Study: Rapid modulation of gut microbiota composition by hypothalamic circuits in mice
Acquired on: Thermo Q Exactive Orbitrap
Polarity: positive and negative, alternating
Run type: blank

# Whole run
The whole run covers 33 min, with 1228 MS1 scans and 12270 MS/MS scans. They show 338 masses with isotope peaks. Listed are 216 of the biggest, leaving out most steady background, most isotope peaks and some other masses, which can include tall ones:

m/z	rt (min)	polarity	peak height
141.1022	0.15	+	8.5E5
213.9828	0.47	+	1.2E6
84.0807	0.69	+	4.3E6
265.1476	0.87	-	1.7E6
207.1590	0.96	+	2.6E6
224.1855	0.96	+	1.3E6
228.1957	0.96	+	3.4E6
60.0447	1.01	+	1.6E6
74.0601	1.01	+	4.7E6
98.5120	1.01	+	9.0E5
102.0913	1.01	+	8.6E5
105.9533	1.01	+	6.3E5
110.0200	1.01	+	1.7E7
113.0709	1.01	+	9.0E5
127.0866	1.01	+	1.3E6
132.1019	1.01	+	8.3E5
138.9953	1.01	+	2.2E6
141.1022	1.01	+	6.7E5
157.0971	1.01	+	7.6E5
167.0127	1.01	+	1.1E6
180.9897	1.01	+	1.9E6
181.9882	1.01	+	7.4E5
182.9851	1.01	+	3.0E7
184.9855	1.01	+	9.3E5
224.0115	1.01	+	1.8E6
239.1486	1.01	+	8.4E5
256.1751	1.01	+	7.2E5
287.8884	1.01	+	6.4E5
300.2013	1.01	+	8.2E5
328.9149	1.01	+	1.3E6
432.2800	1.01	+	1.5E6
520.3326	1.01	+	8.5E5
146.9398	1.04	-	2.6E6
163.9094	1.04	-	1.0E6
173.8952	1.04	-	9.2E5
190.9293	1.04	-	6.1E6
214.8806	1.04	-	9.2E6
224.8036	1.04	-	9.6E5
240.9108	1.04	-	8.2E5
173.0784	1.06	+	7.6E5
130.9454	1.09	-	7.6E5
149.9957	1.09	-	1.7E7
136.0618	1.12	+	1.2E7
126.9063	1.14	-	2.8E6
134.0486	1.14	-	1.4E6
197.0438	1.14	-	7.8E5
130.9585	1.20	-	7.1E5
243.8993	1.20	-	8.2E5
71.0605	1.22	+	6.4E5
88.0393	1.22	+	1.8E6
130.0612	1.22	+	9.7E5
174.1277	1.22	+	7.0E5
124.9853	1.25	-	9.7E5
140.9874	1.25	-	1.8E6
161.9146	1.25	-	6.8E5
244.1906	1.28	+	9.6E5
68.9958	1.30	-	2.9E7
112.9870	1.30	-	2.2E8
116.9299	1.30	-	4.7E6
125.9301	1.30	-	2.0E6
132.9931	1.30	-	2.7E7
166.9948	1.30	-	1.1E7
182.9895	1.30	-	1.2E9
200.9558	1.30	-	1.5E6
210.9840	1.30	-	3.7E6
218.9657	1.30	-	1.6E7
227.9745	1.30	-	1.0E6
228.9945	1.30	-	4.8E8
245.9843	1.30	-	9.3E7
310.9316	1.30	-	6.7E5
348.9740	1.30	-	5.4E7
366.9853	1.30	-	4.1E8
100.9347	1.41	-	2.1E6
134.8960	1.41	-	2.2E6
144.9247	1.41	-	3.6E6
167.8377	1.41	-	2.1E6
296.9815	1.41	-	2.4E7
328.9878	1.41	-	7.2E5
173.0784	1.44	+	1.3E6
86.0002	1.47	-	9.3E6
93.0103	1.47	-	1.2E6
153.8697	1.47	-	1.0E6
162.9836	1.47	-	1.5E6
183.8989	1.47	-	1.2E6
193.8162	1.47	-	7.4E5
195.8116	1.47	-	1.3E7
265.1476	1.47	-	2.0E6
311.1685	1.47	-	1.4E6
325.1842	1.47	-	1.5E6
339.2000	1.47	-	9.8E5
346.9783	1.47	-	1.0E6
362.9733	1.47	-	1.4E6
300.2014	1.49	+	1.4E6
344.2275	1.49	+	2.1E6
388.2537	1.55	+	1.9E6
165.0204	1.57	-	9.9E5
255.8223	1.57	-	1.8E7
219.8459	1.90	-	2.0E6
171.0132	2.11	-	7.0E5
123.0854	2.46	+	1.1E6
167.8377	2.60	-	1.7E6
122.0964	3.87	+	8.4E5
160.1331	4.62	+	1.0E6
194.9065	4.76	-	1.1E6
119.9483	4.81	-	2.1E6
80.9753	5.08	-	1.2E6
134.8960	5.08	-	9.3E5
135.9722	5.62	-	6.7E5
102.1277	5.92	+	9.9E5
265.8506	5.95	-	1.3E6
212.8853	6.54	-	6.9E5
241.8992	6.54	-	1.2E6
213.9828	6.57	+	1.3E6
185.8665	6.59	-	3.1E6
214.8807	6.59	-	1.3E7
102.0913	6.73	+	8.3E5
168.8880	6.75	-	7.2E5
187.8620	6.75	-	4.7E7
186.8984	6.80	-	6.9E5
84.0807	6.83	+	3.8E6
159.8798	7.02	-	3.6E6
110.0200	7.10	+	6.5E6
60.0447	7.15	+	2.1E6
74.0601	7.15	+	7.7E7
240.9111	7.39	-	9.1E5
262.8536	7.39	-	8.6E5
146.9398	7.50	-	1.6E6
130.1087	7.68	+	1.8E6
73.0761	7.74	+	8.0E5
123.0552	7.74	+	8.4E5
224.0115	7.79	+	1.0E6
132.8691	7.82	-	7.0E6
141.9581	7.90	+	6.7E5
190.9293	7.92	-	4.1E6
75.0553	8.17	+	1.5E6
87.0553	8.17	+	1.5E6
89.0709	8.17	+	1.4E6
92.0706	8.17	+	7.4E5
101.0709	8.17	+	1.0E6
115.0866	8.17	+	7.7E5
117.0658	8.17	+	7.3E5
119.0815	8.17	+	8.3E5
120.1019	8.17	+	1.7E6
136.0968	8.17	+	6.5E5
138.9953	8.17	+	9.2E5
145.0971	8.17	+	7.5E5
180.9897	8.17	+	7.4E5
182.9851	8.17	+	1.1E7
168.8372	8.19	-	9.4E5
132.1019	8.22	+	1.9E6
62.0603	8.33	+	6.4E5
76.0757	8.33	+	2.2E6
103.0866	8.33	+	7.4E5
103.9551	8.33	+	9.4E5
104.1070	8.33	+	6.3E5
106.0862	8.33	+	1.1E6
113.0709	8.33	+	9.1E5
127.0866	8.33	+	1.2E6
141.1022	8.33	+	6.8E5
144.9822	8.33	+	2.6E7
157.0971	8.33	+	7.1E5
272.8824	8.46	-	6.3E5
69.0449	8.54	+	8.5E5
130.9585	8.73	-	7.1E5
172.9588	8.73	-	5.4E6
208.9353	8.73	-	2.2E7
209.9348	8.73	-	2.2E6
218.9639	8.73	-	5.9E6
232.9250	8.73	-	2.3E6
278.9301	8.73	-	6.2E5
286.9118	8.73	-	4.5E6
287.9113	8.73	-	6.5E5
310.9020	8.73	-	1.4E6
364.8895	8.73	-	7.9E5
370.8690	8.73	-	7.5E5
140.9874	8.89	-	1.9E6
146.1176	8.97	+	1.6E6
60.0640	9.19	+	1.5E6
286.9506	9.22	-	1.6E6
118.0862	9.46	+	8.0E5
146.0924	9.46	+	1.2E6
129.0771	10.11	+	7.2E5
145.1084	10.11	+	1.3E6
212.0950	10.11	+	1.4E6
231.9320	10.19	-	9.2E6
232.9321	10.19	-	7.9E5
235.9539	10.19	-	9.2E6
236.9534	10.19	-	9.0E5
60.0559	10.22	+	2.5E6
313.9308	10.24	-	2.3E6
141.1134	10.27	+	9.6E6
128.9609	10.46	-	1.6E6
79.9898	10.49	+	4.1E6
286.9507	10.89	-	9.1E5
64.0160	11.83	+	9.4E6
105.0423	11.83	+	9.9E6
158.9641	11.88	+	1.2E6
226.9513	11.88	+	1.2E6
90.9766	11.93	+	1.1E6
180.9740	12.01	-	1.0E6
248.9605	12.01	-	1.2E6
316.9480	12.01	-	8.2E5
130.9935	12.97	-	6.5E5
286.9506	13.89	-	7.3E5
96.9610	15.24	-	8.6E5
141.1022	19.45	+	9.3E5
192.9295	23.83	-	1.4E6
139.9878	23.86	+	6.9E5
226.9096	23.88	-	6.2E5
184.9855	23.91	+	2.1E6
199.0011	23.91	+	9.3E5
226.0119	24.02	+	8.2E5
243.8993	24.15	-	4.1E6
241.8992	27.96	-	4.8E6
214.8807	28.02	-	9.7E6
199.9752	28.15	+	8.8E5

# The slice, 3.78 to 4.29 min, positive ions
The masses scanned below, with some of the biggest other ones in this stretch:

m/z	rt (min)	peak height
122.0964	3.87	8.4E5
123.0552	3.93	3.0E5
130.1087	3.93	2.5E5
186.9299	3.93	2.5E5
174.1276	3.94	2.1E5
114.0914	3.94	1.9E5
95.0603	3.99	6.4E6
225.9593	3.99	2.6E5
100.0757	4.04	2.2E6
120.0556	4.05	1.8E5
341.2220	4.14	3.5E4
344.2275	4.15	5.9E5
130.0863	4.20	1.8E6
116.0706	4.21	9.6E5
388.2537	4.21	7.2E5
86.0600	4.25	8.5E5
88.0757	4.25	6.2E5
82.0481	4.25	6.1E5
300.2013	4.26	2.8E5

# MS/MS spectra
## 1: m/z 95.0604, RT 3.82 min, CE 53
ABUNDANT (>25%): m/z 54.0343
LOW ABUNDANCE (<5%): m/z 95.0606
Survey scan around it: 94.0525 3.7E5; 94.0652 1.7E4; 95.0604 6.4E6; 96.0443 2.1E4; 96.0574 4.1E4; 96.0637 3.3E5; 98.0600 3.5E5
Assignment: The ion is C5H7N2+.
Fragment ions:
54.0343 C3H4N+ (C2H3N lost)
95.0606 C5H7N2+ precursor

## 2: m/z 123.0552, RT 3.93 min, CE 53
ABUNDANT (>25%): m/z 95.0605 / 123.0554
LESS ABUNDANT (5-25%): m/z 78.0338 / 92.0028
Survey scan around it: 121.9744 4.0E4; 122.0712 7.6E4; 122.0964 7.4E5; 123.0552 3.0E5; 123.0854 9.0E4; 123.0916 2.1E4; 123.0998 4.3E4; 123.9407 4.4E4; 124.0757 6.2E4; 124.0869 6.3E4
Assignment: Likely formula C6H6N2O ([M+H]+, ion C6H7N2O+).
Fragment ions:
78.0338 C5H4N+ (CH3NO lost)
95.0605 C5H7N2+ (CO lost)
123.0554 C6H7N2O+ precursor

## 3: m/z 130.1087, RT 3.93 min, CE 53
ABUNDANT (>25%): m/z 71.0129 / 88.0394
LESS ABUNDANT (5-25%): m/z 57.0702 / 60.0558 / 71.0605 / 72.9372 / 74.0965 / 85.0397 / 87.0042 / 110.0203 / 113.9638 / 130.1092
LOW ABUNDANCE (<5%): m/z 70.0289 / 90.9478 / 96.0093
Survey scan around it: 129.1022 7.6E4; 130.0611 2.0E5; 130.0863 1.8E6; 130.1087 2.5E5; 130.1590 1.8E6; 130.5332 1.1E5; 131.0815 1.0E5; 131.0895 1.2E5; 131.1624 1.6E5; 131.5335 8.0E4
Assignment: Likely formula C4H11N5 ([M+H]+, ion C4H12N5+). Much of the strong signal is not assigned to this ion. The spectrum may be mixed.

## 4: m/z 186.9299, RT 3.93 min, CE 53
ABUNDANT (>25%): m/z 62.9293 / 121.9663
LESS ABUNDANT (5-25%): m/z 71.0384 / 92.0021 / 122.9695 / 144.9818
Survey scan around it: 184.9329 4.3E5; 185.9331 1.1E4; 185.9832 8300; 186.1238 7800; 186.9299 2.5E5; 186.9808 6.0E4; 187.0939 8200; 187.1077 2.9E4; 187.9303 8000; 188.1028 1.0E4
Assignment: Reads as inorganic or metal-containing ion.

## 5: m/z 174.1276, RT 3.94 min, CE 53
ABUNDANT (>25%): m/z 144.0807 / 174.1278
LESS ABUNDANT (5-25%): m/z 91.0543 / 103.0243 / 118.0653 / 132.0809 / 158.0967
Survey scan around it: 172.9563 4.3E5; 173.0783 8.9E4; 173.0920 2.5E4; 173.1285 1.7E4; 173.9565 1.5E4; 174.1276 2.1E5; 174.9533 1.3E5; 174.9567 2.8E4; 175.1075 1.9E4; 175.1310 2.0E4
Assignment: Likely formula C12H15N ([M+H]+, ion C12H16N+).
Possible structures for C12H15N [M+H]+ (probability):
2,2,4-Trimethyl-1,2-dihydroquinoline, CC1=CC(C)(C)Nc2ccccc21: 0.27
something else: 0.73
Fragment ions:
91.0543 C7H7+ (C5H9N lost)
118.0653 C8H8N+ (C4H8 lost)
132.0809 C9H10N+ (C3H6 lost)
144.0807 C10H10N+ (C2H6 lost)
158.0967 C11H12N+ (CH4 lost)
174.1278 C12H16N+ precursor

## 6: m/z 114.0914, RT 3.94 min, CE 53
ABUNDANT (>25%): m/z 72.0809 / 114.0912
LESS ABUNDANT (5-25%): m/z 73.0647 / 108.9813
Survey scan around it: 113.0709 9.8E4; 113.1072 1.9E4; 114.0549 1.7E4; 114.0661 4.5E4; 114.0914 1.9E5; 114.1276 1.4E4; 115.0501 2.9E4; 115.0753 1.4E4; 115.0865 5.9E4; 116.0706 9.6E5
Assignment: The ion is C6H12NO+.
Fragment ions:
72.0809 C4H10N+ (C2H2O lost)
73.0647 C4H9O+ (C2H3N lost)
114.0912 C6H12NO+ precursor

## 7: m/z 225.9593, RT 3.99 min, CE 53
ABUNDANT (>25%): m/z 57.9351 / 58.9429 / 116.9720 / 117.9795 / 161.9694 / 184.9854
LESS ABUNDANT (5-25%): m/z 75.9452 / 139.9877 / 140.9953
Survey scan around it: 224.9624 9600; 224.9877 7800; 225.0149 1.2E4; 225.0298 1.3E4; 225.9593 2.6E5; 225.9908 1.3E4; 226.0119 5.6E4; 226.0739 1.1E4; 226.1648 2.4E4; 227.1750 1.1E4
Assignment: Reads as inorganic or metal-containing ion.

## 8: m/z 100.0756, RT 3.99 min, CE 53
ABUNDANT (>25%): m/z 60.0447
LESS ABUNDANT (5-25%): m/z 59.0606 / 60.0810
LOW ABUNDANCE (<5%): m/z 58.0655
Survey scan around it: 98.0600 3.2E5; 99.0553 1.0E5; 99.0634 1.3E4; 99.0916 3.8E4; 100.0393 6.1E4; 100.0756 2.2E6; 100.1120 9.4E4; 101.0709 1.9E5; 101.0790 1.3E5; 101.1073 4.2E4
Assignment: The ion is C5H10NO+.
Fragment ions:
60.0447 C2H6NO+ (C3H4 lost)

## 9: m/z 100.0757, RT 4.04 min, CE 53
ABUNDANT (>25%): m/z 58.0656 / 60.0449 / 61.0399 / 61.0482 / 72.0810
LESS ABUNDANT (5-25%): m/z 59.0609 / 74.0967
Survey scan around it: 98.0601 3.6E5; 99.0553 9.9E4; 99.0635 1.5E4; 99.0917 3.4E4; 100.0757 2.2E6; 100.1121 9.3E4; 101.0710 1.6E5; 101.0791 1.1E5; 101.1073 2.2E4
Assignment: The ion is C5H10NO+.
Fragment ions:
58.0656 C3H8N+ (C2H2O lost)
60.0449 C2H6NO+ (C3H4 lost)
72.0810 C4H10N+ (CO lost)

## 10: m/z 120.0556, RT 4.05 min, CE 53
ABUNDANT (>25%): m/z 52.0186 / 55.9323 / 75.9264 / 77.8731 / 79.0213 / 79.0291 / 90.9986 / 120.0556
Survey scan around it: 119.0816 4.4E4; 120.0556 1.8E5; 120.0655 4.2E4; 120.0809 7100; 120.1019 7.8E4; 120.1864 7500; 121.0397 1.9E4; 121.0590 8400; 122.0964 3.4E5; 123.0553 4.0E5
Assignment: The ion is C6H6N3+.
Fragment ions:
52.0186 C3H2N+ (C3H4N2 lost)
79.0291 C4H3N2+ (C2H3N lost)
120.0556 C6H6N3+ precursor

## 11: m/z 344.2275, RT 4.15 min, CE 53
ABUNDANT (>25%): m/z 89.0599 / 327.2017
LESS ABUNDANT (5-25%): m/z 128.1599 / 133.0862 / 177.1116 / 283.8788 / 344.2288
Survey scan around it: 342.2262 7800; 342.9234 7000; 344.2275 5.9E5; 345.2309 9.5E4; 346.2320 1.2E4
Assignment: [M+NH4]+ of C14H30O8: heptaethylene glycol, OCCOCCOCCOCCOCCOCCOCCO, or an isomer much like it. Likely class: Organooxygen compounds.
Possible structures for C14H30O8 [M+NH4]+ (probability):
heptaethylene glycol, OCCOCCOCCOCCOCCOCCOCCO: 0.48
something else: 0.52
Fragment ions:
89.0599 C4H9O2+
133.0862 C6H13O3+
177.1116 C8H17O4+
327.2017 C14H31O8+ (NH3 lost)
344.2288 C14H34NO8+ precursor

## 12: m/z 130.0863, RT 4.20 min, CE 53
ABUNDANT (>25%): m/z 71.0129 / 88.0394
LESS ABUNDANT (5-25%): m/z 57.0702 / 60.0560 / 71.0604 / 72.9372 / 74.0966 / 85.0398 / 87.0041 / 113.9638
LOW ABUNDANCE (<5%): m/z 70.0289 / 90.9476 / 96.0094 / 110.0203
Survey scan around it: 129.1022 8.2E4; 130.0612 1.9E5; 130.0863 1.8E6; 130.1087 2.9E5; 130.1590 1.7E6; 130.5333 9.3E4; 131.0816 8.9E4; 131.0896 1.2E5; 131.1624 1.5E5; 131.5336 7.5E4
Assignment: The ion is C6H12NO2+. A better scan would help confirm this. The spectrum may be mixed.
Fragment ions:
57.0702 C4H9+ (C2H3NO2 lost)
71.0129 C3H3O2+ (C3H9N lost)
74.0966 C4H12N+ (C2O2 lost)
88.0394 C3H6NO2+ (C3H6 lost)

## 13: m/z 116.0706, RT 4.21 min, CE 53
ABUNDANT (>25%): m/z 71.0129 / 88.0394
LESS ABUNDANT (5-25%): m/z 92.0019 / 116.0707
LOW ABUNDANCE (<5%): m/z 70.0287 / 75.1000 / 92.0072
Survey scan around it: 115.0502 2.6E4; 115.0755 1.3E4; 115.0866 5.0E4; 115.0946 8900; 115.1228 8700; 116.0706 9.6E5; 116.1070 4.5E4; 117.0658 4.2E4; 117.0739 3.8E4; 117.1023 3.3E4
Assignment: Likely formula C5H9NO2 ([M+H]+, ion C5H10NO2+).
Possible structures for C5H9NO2 [M+H]+ (probability):
3-ethoxyprop-2-enamide, CCOC=CC(N)=O: 0.10
something else: 0.90
Fragment ions:
71.0129 C3H3O2+ (C2H7N lost)
88.0394 C3H6NO2+ (C2H4 lost)
116.0707 C5H10NO2+ precursor

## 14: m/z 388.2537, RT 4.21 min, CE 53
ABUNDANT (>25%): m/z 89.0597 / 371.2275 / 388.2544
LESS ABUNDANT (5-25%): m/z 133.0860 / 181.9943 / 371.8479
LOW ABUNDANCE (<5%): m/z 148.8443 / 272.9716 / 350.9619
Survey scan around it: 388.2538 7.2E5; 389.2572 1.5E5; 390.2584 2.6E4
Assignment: Tentatively Octaethylene glycol, OCCOCCOCCOCCOCCOCCOCCOCCO (C16H34O9, [M+NH4]+). Likely class: Organooxygen compounds.
Possible structures for C16H34O9 [M+NH4]+ (probability):
Octaethylene glycol, OCCOCCOCCOCCOCCOCCOCCOCCO: 0.53
something else: 0.47
Fragment ions:
89.0597 C4H9O2+
133.0860 C6H13O3+
371.2275 C16H35O9+ (NH3 lost)
388.2544 C16H38NO9+ precursor

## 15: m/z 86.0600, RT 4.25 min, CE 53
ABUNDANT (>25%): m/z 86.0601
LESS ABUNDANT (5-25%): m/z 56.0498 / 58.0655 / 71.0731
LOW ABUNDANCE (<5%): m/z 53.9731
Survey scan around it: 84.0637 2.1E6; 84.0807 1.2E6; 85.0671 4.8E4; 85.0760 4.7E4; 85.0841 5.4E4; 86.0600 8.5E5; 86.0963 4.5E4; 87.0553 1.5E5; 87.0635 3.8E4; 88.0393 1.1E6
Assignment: Likely formula C4H7NO ([M+H]+, ion C4H8NO+).
Possible structures for C4H7NO [M+H]+ (probability):
2-Pyrrolidinone, OC1=NCCC1: 0.07
1-(aziridin-1-yl)ethanone, CC(=O)N1CC1: 0.04
something else: 0.89
Fragment ions:
56.0498 C3H6N+ (CH2O lost)
58.0655 C3H8N+ (CO lost)
86.0601 C4H8NO+ precursor

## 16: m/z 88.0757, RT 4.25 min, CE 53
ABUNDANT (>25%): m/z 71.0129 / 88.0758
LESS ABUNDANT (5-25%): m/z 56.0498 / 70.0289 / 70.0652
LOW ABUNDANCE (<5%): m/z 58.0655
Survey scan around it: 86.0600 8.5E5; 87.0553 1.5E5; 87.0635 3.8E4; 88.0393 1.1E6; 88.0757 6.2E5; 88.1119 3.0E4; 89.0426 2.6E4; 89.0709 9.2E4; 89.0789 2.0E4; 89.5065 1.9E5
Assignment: Likely formula C4H9NO ([M+H]+, ion C4H10NO+). The spectrum may be mixed.

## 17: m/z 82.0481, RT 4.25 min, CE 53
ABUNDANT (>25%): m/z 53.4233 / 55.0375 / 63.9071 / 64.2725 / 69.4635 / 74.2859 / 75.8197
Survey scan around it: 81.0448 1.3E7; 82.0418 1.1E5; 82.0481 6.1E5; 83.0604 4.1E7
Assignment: The ion is C4H5N2+. The selected precursor is its M+1 isotope peak.

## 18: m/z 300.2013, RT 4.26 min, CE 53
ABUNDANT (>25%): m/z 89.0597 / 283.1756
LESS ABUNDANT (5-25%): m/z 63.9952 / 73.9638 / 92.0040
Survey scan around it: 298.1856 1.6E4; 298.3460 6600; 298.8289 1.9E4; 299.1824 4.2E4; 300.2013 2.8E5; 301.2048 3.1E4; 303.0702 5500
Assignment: Likely Hexaethylene glycol, OCCOCCOCCOCCOCCOCCO (C12H26O7, [M+NH4]+). A better scan would help confirm this.
Possible structures for C12H26O7 [M+NH4]+ (probability):
Hexaethylene glycol, OCCOCCOCCOCCOCCOCCO: 0.71
something else: 0.29
Fragment ions:
63.9952 C4O+•
89.0597 C4H9O2+ (*CCOCCO)
283.1756 C12H27O7+ (NH3 lost)

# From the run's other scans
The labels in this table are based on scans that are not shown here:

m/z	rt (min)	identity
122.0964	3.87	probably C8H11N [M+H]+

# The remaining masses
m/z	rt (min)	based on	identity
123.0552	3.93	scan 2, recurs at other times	probably C6H6N2O [M+H]+ (perhaps background, or a peak's tail)
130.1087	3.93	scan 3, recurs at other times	probably C4H11N5 [M+H]+ (the spectrum may be mixed) (perhaps background, or a peak's tail)
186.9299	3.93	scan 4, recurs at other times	probably an inorganic or metal-containing ion (perhaps background, or a peak's tail)
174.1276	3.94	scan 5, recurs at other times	probably C12H15N [M+H]+ (perhaps background, or a peak's tail)
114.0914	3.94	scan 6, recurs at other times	C6H12NO+ (perhaps background, or a peak's tail)
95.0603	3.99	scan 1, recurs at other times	C5H7N2+ (perhaps background, or a peak's tail)
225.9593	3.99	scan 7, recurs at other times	probably an inorganic or metal-containing ion (perhaps background, or a peak's tail)
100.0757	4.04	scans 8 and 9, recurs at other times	C5H10NO+ (perhaps background, or a peak's tail)
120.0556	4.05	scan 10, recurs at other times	C6H6N3+ (perhaps background, or a peak's tail)
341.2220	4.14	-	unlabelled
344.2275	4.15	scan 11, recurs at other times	heptaethylene glycol or an isomer, C14H30O8 [M+NH4]+, usually a lab contaminant (perhaps background, or a peak's tail)
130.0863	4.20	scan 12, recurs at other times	probably C6H12NO2+ (the spectrum may be mixed) (perhaps background, or a peak's tail)
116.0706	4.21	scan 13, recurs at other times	probably C5H9NO2 [M+H]+ (perhaps background, or a peak's tail)
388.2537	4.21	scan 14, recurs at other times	tentatively Octaethylene glycol, C16H34O9 [M+NH4]+, usually a lab contaminant (perhaps background, or a peak's tail)
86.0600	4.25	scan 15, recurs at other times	probably C4H7NO [M+H]+ (perhaps background, or a peak's tail)
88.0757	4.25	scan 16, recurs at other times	probably C4H9NO [M+H]+ (the spectrum may be mixed) (perhaps background, or a peak's tail)
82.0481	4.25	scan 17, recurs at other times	perhaps an isotope peak of C4H5N2+ (perhaps background, or a peak's tail)
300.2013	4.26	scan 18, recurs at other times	likely Hexaethylene glycol, C12H26O7 [M+NH4]+, usually a lab contaminant (perhaps background, or a peak's tail)